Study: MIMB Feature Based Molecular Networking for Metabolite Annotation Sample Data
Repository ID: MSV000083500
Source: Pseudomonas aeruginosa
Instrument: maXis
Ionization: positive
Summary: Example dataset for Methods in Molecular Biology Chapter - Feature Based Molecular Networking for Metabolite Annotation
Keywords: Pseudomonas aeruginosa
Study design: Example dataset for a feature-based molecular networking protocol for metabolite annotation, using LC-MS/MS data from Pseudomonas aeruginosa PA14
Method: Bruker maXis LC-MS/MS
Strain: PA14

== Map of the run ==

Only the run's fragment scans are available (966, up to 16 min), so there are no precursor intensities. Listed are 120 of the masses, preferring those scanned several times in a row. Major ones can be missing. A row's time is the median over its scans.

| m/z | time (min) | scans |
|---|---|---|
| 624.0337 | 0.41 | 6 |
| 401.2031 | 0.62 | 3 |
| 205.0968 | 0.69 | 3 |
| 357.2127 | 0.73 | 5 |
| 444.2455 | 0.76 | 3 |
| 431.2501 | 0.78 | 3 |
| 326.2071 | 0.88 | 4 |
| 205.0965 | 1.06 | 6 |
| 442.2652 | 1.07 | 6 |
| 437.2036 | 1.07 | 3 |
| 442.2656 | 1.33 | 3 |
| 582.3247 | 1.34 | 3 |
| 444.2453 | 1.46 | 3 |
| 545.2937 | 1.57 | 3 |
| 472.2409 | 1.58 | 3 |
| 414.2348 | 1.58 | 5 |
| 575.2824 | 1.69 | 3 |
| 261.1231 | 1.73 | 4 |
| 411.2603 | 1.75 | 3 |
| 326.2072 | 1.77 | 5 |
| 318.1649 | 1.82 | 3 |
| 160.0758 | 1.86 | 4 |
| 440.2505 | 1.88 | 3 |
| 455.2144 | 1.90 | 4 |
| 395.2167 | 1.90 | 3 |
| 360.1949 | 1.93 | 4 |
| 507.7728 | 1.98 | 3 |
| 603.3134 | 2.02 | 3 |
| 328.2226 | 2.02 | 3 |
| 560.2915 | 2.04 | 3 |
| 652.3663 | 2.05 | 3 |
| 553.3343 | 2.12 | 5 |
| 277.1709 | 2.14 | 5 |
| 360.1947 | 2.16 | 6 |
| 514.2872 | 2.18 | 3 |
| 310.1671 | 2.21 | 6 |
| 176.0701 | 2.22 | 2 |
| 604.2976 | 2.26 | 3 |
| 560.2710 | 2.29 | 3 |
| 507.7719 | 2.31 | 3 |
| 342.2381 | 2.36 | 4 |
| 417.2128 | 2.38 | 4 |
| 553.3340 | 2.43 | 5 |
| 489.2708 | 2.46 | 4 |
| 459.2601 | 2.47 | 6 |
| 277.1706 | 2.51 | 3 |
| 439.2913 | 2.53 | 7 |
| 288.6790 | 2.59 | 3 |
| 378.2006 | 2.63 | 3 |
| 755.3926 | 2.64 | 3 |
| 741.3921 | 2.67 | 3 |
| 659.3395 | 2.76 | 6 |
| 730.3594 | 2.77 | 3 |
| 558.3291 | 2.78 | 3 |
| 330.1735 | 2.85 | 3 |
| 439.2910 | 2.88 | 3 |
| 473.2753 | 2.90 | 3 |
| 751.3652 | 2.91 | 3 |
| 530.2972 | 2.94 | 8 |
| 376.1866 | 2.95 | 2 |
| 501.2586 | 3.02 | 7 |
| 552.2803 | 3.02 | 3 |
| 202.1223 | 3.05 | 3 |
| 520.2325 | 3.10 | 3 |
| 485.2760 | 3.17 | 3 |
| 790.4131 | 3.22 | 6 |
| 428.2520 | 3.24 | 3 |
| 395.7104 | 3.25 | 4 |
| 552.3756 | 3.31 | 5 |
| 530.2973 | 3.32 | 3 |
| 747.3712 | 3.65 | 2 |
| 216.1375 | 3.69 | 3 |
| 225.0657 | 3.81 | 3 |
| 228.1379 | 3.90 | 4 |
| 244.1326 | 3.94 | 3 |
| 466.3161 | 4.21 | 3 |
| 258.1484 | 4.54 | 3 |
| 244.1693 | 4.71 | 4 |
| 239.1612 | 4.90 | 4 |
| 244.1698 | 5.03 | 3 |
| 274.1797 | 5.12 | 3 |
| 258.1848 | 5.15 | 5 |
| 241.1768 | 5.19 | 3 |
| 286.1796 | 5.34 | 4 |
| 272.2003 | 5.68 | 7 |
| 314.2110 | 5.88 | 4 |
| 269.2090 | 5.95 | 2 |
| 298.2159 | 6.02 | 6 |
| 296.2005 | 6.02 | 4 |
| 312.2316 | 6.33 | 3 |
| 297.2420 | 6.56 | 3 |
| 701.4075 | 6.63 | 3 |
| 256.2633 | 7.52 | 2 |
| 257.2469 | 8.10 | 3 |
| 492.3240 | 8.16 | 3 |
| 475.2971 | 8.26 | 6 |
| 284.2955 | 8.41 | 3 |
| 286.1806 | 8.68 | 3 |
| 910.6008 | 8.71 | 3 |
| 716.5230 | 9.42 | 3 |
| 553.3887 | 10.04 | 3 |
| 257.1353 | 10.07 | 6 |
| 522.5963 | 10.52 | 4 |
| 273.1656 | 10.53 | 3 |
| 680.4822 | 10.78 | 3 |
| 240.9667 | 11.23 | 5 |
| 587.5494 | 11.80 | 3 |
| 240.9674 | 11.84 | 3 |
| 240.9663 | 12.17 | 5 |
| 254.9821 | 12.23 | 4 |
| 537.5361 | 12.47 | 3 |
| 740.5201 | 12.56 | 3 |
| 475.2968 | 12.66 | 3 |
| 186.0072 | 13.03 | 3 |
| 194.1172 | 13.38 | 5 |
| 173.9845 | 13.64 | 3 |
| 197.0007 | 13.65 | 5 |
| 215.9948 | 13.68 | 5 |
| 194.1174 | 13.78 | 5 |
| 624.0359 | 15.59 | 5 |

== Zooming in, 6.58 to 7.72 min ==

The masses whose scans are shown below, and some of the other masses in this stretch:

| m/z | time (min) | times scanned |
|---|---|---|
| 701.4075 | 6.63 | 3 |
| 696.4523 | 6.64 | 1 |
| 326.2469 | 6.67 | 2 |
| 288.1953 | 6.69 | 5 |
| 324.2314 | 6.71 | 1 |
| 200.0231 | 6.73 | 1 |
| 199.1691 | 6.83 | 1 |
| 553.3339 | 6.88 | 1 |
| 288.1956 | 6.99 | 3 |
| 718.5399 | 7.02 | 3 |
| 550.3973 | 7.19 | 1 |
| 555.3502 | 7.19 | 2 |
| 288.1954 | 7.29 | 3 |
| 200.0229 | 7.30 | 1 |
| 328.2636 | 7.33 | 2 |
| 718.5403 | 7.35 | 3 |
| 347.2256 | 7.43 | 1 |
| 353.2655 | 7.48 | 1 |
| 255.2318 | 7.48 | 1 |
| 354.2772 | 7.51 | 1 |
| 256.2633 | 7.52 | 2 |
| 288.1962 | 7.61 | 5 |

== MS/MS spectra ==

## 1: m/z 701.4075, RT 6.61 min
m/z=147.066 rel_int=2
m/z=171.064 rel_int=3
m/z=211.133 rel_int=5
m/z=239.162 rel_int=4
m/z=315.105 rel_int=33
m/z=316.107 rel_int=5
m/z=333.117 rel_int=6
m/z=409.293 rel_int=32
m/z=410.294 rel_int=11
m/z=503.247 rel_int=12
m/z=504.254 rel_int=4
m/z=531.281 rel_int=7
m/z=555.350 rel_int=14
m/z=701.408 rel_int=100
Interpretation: Neutral losses: C6H10O4 to 555.350. [M+Na]+ of C34H62O13; a weak lead is CCCCCCCCCC(CC(=O)O)OC(=O)CC(CCCCCCC)OC1OC(C)C(O)C(O)C1OC1OC(C)C(O)C(O)C1O or something close to it. Likely class: Fatty Acyls.
Candidates for C34H62O13 [M+Na]+, with the chance of each:
- CCCCCCCCCC(CC(=O)O)OC(=O)CC(CCCCCCC)OC1OC(C)C(O)C(O)C1OC1OC(C)C(O)C(O)C1O: 38%
- something else: 62%

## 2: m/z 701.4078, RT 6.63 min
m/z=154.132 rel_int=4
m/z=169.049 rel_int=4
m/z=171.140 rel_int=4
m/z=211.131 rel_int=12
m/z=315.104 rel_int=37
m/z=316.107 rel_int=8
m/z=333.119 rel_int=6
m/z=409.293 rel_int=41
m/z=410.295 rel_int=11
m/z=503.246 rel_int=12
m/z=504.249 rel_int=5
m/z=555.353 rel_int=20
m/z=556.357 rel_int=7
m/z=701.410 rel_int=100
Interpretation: Neutral losses: C6H10O4 to 555.353. [M+Na]+ of C34H62O13; a weak lead is CCCCCCCCCC(CC(=O)O)OC(=O)CC(CCCCCCC)OC1OC(C)C(O)C(O)C1OC1OC(C)C(O)C(O)C1O or something close to it. Likely class: Fatty Acyls.
Candidates for C34H62O13 [M+Na]+, with the chance of each:
- CCCCCCCCCC(CC(=O)O)OC(=O)CC(CCCCCCC)OC1OC(C)C(O)C(O)C1OC1OC(C)C(O)C(O)C1O: 38%
- something else: 62%

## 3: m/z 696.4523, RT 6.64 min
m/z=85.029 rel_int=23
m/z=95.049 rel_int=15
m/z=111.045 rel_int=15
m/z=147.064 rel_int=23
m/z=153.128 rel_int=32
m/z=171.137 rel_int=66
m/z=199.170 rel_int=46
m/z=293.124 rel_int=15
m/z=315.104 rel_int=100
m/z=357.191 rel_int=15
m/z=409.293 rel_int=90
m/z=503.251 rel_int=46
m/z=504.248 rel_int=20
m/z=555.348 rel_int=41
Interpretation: Appears at about the same time as scan 1, and the two masses fit one molecule, C34H62O13, as [M+Na]+ there and [M+NH4]+ here. So this ion is probably C34H66NO13+.

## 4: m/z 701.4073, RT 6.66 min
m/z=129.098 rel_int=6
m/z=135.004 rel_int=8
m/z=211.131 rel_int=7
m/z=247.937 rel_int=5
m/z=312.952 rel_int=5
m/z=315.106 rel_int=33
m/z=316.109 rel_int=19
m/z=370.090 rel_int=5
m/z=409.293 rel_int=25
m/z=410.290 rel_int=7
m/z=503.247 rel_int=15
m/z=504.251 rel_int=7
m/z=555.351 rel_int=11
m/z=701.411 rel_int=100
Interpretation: Neutral losses: C6H10O4 to 555.351. Best ion formula, uncertain: C34H62NaO13+. Likely class: Fatty Acyls.
Candidates for C34H62O13 [M+Na]+, with the chance of each:
- CCCCCCCCC(CC(=O)O)OC(=O)CC(CCCCCCCC)OC1OC(C)C(O)C(O)C1OC1OC(C)C(O)C(O)C1O: 10%
- CCCCCCCCCC(CC(=O)O)OC(=O)CC(CCCCCCC)OC1OC(C)C(O)C(O)C1OC1OC(C)C(O)C(O)C1O: 7%
- CCCCCCCC(C)(CC(=O)O)OC(=O)CC(C)(CCCCCCC)OC1OC(C)C(O)C(O)C1OC1OC(C)C(O)C(O)C1O: 7%
- CCCCCCCCCC(CC(=O)O)OC(=O)CC(CCCCCCC)OC1OC(C)C(O)C(OC2OC(C)C(O)C(O)C2O)C1O: 5%
- something else: 71%

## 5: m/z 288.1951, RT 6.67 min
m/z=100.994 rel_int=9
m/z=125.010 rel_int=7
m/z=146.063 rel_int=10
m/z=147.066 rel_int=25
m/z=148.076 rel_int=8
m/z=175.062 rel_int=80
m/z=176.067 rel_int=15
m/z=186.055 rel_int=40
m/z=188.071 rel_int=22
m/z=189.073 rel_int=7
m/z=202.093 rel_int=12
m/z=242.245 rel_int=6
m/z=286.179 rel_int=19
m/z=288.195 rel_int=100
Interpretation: The ion is C18H26NO2+.

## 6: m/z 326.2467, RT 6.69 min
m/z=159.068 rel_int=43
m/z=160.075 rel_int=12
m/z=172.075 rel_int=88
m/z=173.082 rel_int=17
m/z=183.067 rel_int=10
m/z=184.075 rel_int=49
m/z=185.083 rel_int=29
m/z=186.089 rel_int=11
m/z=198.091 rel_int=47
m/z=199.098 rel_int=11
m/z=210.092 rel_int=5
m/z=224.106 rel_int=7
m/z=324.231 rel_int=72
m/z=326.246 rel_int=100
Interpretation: Tentative formulas, best first: C22H32NO+ 0.75. Top candidate: [M+H]+ of C22H31NO.

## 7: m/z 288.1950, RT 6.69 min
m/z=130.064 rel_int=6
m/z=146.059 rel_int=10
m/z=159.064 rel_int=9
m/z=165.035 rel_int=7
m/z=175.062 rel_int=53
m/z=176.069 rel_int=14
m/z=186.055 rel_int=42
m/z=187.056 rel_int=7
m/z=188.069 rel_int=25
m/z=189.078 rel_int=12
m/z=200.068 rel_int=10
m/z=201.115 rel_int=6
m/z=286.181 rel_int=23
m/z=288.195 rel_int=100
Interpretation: The ion is C18H26NO2+. A better scan would help confirm this.

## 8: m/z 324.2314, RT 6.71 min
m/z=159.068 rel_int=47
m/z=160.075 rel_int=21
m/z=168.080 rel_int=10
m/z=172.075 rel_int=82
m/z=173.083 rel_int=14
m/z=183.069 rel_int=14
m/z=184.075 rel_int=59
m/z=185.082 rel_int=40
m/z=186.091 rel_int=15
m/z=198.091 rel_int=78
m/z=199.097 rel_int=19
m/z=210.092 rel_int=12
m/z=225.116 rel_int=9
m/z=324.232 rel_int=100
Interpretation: The ion is best explained as C22H30NO+.

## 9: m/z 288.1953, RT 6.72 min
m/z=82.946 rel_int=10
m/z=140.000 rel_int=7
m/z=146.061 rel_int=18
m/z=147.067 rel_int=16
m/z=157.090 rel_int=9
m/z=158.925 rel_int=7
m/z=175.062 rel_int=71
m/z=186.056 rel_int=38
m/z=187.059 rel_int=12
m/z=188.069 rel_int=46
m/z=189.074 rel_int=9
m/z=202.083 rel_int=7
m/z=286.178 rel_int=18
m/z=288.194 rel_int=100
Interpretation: The ion is C18H26NO2+.

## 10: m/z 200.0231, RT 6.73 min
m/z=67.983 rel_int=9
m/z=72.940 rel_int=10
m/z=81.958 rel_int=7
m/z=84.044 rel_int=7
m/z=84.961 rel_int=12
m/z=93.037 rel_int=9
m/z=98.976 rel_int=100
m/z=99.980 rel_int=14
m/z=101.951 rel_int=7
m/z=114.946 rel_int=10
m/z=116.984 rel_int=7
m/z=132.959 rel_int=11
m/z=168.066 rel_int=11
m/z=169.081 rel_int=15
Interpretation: Likely inorganic or metal-containing ion.

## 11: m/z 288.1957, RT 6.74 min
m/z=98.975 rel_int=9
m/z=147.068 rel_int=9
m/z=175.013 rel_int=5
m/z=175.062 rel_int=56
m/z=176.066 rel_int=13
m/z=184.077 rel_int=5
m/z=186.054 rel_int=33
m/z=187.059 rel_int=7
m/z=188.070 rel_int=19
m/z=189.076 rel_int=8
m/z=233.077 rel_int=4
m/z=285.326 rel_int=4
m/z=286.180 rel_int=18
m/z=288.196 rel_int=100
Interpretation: The ion is C18H26NO2+.

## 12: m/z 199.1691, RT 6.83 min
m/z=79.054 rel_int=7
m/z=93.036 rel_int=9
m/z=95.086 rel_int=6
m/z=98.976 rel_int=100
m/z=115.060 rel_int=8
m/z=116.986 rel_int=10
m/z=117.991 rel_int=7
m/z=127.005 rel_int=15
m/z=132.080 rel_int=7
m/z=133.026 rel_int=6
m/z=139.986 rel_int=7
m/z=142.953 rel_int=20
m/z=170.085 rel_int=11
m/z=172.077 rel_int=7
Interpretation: Best ion formula, uncertain: C12H23O2+. Much of the strong signal is not assigned to this ion.

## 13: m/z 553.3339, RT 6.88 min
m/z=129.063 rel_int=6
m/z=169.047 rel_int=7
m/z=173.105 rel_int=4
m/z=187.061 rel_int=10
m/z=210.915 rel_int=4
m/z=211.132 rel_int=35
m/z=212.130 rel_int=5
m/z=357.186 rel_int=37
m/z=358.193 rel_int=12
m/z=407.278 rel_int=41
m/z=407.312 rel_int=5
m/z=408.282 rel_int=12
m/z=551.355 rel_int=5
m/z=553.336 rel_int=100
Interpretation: Likely formula C28H50O9 ([M+Na]+, ion C28H50NaO9+). Likely class: Fatty Acyls.
Candidates for C28H50O9 [M+Na]+, with the chance of each:
- CCCCCCC=CCC(CC(=O)OC(CCCCCCC)CC(=O)O)OC1OC(C)C(O)C(O)C1O: 12%
- CCCCCCCC=CC(CC(=O)O)OC(=O)CC(CCCCCCC)OC1OC(C)C(O)C(O)C1O (in silico): 11%
- something else: 77%

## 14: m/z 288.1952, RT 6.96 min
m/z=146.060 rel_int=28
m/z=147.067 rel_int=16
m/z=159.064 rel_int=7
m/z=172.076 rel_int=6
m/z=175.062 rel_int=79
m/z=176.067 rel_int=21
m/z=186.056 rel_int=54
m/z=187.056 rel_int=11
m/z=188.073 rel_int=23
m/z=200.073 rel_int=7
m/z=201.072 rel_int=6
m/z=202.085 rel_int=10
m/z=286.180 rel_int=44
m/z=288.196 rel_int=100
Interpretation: The ion is C18H26NO2+.

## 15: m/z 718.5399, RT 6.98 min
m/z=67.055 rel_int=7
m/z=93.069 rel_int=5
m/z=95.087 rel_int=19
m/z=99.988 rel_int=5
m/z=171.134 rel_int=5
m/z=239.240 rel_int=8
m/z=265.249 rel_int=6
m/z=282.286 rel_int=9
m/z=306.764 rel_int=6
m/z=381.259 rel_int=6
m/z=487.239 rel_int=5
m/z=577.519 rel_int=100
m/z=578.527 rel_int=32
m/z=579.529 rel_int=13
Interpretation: [M+H]+ of PE 34:1, C39H76NO8P (rule-based lipid annotation).

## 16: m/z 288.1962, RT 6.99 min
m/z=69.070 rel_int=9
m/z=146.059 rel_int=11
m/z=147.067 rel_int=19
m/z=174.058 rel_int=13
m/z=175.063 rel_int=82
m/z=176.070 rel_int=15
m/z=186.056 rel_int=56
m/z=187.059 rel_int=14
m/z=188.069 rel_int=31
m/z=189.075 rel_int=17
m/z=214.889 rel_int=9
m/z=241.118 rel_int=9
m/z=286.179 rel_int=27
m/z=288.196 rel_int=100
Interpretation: The ion is C18H26NO2+. A better scan would help confirm this.

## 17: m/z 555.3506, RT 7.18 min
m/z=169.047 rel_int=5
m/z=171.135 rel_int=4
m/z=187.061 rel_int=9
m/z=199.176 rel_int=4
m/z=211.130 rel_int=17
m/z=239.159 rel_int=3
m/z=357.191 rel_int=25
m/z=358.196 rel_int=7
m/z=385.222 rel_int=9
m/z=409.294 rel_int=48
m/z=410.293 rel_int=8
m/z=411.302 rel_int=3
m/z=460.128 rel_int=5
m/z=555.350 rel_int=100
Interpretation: Neutral losses: C6H10O4 to 409.294. [M+Na]+ of C28H52O9; a weak lead is CCCCCCCCCC(CC(=O)O)OC(=O)CC(CCCCCCC)OC1OC(C)C(O)C(O)C1O or something close to it. Likely class: Fatty Acyls.
Candidates for C28H52O9 [M+Na]+, with the chance of each:
- CCCCCCCCCC(CC(=O)O)OC(=O)CC(CCCCCCC)OC1OC(C)C(O)C(O)C1O: 40%
- CCCCCCCCCC(CC(=O)OC(CCCCCCC)CC(=O)O)OC1OC(C)C(O)C(O)C1O: 15%
- something else: 45%

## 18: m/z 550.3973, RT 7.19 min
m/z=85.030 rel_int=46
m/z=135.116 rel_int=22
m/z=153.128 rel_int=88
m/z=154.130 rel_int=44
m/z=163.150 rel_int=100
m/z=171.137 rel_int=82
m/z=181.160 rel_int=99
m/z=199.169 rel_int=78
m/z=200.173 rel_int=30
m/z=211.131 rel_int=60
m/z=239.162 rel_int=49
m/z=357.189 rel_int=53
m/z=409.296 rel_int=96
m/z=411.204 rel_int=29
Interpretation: Appears at about the same time as scan 17, and together they fit one molecule, C28H52O9, as [M+Na]+ there and [M+NH4]+ here. So this ion is probably C28H56NO9+.

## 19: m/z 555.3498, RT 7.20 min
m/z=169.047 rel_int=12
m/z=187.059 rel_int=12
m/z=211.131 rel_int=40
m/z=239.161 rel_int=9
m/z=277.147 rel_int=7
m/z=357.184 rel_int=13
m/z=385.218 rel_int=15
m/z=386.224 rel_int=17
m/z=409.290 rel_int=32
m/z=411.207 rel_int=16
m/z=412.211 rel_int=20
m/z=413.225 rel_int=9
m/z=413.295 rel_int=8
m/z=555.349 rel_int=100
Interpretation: Neutral losses: C6H10O4 to 409.290. The ion is C28H52NaO9+. A better scan would help confirm this.

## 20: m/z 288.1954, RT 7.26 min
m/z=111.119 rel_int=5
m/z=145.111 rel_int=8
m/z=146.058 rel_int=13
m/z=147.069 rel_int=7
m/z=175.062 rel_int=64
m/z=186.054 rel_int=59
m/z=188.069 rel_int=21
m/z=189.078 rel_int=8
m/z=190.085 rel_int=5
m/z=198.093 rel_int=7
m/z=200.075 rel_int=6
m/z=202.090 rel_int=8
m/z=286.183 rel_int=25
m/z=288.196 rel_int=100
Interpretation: The ion is C18H26NO2+. A better scan would help confirm this.

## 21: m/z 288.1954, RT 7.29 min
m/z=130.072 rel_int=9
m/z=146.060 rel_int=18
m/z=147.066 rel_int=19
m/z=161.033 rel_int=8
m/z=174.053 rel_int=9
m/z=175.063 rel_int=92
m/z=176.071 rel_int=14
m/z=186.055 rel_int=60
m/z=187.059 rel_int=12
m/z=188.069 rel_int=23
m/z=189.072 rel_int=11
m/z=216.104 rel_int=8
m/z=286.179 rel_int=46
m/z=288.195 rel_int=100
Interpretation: The ion is C18H26NO2+.

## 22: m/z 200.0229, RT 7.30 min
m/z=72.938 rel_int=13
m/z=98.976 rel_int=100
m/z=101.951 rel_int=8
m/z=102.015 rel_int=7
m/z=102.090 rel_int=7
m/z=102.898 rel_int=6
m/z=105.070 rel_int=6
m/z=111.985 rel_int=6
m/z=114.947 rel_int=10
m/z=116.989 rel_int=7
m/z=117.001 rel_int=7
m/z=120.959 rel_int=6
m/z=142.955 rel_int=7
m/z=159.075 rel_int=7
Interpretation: Likely inorganic or metal-containing ion.

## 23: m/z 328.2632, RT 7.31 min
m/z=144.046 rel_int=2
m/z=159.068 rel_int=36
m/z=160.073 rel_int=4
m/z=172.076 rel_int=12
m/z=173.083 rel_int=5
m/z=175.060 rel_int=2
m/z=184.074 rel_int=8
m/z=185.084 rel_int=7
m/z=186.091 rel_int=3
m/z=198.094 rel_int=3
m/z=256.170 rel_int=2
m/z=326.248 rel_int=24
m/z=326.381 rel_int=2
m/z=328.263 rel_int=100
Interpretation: [M+H]+ of C22H33NO; probably 2-Tridecyl-1H-quinolin-4-one, CCCCCCCCCCCCCc1cc(=O)c2ccccc2[nH]1 or a near isomer. Likely class: Quinolines and derivatives.

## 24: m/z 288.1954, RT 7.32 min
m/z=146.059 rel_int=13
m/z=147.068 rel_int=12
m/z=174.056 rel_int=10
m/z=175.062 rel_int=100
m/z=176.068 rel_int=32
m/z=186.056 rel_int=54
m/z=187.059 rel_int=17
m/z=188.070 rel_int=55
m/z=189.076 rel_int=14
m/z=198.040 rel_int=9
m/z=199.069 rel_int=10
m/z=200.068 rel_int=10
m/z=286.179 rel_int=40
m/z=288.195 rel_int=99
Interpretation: The ion is C18H26NO2+. Likely class: Quinolines and derivatives. A better scan would help confirm this.

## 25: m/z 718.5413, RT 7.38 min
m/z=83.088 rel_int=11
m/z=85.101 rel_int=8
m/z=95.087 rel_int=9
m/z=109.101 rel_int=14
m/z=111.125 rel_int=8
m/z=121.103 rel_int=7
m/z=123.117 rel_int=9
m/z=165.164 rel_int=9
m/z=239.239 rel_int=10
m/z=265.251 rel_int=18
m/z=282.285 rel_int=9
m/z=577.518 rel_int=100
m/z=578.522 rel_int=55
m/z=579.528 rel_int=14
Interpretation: The ion is C39H77NO8P+. Likely class: Glycerophospholipids. A better scan would help confirm this.

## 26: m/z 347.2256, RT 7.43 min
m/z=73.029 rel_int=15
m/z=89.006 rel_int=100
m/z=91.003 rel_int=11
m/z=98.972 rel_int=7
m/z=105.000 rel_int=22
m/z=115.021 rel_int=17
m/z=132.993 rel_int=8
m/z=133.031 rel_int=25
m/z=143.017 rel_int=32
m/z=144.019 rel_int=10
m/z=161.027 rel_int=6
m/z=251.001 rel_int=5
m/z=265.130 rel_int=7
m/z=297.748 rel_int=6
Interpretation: [M+H]+ of C18H34O4S; a weak lead is 3-(3-dodecoxy-3-oxopropyl)sulfanylpropanoic acid, CCCCCCCCCCCCOC(=O)CCSCCC(=O)O or something close to it.

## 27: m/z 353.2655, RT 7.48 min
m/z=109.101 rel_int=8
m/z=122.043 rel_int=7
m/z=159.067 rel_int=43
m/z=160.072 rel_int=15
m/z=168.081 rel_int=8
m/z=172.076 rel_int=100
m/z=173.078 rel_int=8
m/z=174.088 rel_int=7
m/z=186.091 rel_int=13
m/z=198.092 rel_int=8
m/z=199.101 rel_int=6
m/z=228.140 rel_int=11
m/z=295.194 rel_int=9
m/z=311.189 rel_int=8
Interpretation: Fragments with one fitting formula: 109.101 C8H13+.

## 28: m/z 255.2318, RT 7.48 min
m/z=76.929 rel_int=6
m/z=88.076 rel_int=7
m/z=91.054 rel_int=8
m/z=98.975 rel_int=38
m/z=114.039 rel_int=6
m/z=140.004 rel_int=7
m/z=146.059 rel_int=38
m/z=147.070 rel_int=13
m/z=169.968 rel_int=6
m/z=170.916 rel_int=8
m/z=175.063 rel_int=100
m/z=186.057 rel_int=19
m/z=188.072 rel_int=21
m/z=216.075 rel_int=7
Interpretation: Not annotated.

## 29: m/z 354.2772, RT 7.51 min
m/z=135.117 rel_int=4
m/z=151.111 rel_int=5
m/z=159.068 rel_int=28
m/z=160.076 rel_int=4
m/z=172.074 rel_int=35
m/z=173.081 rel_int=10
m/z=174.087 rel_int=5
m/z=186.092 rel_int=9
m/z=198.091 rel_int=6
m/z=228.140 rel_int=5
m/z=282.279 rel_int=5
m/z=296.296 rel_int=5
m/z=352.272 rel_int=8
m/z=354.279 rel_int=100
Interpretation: Best ion formula, uncertain: C24H36NO+. A better scan would help confirm this.

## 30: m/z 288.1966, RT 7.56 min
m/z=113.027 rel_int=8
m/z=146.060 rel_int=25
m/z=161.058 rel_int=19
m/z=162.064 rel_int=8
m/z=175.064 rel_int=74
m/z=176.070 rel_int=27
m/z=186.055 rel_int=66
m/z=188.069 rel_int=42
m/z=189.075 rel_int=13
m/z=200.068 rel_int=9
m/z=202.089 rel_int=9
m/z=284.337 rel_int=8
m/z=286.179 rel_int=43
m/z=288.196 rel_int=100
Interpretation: The ion is C18H26NO2+. A better scan would help confirm this.

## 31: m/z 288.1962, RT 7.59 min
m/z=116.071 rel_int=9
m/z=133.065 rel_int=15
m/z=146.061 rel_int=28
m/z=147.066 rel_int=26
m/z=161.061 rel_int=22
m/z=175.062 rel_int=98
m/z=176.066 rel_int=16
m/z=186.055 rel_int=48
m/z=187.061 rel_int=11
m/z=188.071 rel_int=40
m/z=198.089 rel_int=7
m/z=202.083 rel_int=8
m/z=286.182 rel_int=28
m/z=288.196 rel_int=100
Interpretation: The ion is C18H26NO2+. A better scan would help confirm this.

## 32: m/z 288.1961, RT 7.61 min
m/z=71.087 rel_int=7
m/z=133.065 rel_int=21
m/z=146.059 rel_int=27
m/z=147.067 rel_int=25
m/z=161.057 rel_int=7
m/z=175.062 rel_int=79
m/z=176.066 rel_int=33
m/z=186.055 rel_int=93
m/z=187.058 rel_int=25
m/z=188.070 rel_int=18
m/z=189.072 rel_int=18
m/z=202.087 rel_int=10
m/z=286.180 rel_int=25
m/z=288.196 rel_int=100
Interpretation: The ion is C18H26NO2+.

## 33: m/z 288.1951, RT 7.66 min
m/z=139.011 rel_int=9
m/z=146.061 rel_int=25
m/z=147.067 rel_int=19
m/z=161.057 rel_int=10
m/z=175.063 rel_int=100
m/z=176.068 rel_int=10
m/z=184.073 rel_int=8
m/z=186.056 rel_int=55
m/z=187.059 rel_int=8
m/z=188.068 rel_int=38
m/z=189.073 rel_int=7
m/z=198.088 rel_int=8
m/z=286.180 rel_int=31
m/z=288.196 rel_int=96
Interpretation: The ion is C18H26NO2+. A better scan would help confirm this.

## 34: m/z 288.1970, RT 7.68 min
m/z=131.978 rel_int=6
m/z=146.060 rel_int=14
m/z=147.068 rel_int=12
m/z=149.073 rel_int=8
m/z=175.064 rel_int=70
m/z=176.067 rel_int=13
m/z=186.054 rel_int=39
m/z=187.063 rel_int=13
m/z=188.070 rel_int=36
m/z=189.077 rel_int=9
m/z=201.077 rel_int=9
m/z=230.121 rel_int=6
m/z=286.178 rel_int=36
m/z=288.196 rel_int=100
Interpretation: Best ion formula, uncertain: C18H26NO2+. A better scan would help confirm this.

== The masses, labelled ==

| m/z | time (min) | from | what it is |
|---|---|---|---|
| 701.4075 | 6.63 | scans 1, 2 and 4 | tentatively CCCCCCCCCC(CC(=O)O)OC(=O)CC(CCCCCCC)OC1OC(C)C(O)C(O)C1OC1OC(C)C(O)C(O)C1O or an isomer, C34H62O13 [M+Na]+ |
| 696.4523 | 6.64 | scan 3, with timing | probably [M+NH4]+ of the molecule that gives 701.4075 (C34H62O13) |
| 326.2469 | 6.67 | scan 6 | not assigned |
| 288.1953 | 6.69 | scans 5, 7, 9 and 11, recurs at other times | probably C18H26NO2+ (perhaps background, or a peak's tail) |
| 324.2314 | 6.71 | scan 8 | C22H30NO+ |
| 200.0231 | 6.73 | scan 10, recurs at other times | probably an inorganic or metal-containing ion (perhaps background, or a peak's tail) |
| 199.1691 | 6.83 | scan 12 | tentatively C12H23O2+ (the spectrum may be mixed) |
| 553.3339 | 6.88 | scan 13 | probably C28H50O9 [M+Na]+ |
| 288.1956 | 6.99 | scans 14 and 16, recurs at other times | probably C18H26NO2+ (perhaps background, or a peak's tail) |
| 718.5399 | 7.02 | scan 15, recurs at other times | PE 34:1, C39H76NO8P [M+H]+ (perhaps background, or a peak's tail) |
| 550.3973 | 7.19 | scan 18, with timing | probably [M+NH4]+ of the molecule that gives 555.3502 (C28H52O9) |
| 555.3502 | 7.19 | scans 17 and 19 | tentatively CCCCCCCCCC(CC(=O)O)OC(=O)CC(CCCCCCC)OC1OC(C)C(O)C(O)C1O or an isomer, C28H52O9 [M+Na]+ |
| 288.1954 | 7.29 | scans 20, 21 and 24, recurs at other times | probably C18H26NO2+ (perhaps background, or a peak's tail) |
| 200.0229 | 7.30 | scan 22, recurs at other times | probably an inorganic or metal-containing ion (perhaps background, or a peak's tail) |
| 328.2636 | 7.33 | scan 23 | likely 2-Tridecyl-1H-quinolin-4-one or an isomer, C22H33NO [M+H]+ |
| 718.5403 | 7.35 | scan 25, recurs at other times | probably C39H77NO8P+ (perhaps background, or a peak's tail) |
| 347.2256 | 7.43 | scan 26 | tentatively 3-(3-dodecoxy-3-oxopropyl)sulfanylpropanoic acid or an isomer, C18H34O4S [M+H]+, usually a lab contaminant |
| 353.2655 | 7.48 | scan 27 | not assigned |
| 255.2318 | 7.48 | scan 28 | not assigned |
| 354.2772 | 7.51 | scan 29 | tentatively C24H36NO+ |
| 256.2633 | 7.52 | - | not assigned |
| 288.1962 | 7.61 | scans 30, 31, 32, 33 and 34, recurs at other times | probably C18H26NO2+ (perhaps background, or a peak's tail) |

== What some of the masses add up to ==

- At 6.63 min, 2 masses probably come from one molecule, tentatively CCCCCCCCCC(CC(=O)O)OC(=O)CC(CCCCCCC)OC1OC(C)C(O)C(O)C1OC1OC(C)C(O)C(O)C1O or an isomer (C34H62O13): 701.4075 [M+Na]+ and 696.4523 [M+NH4]+.
- At 7.19 min, 2 masses probably come from one molecule, tentatively CCCCCCCCCC(CC(=O)O)OC(=O)CC(CCCCCCC)OC1OC(C)C(O)C(O)C1O or an isomer (C28H52O9): 555.3502 [M+Na]+ and 550.3973 [M+NH4]+.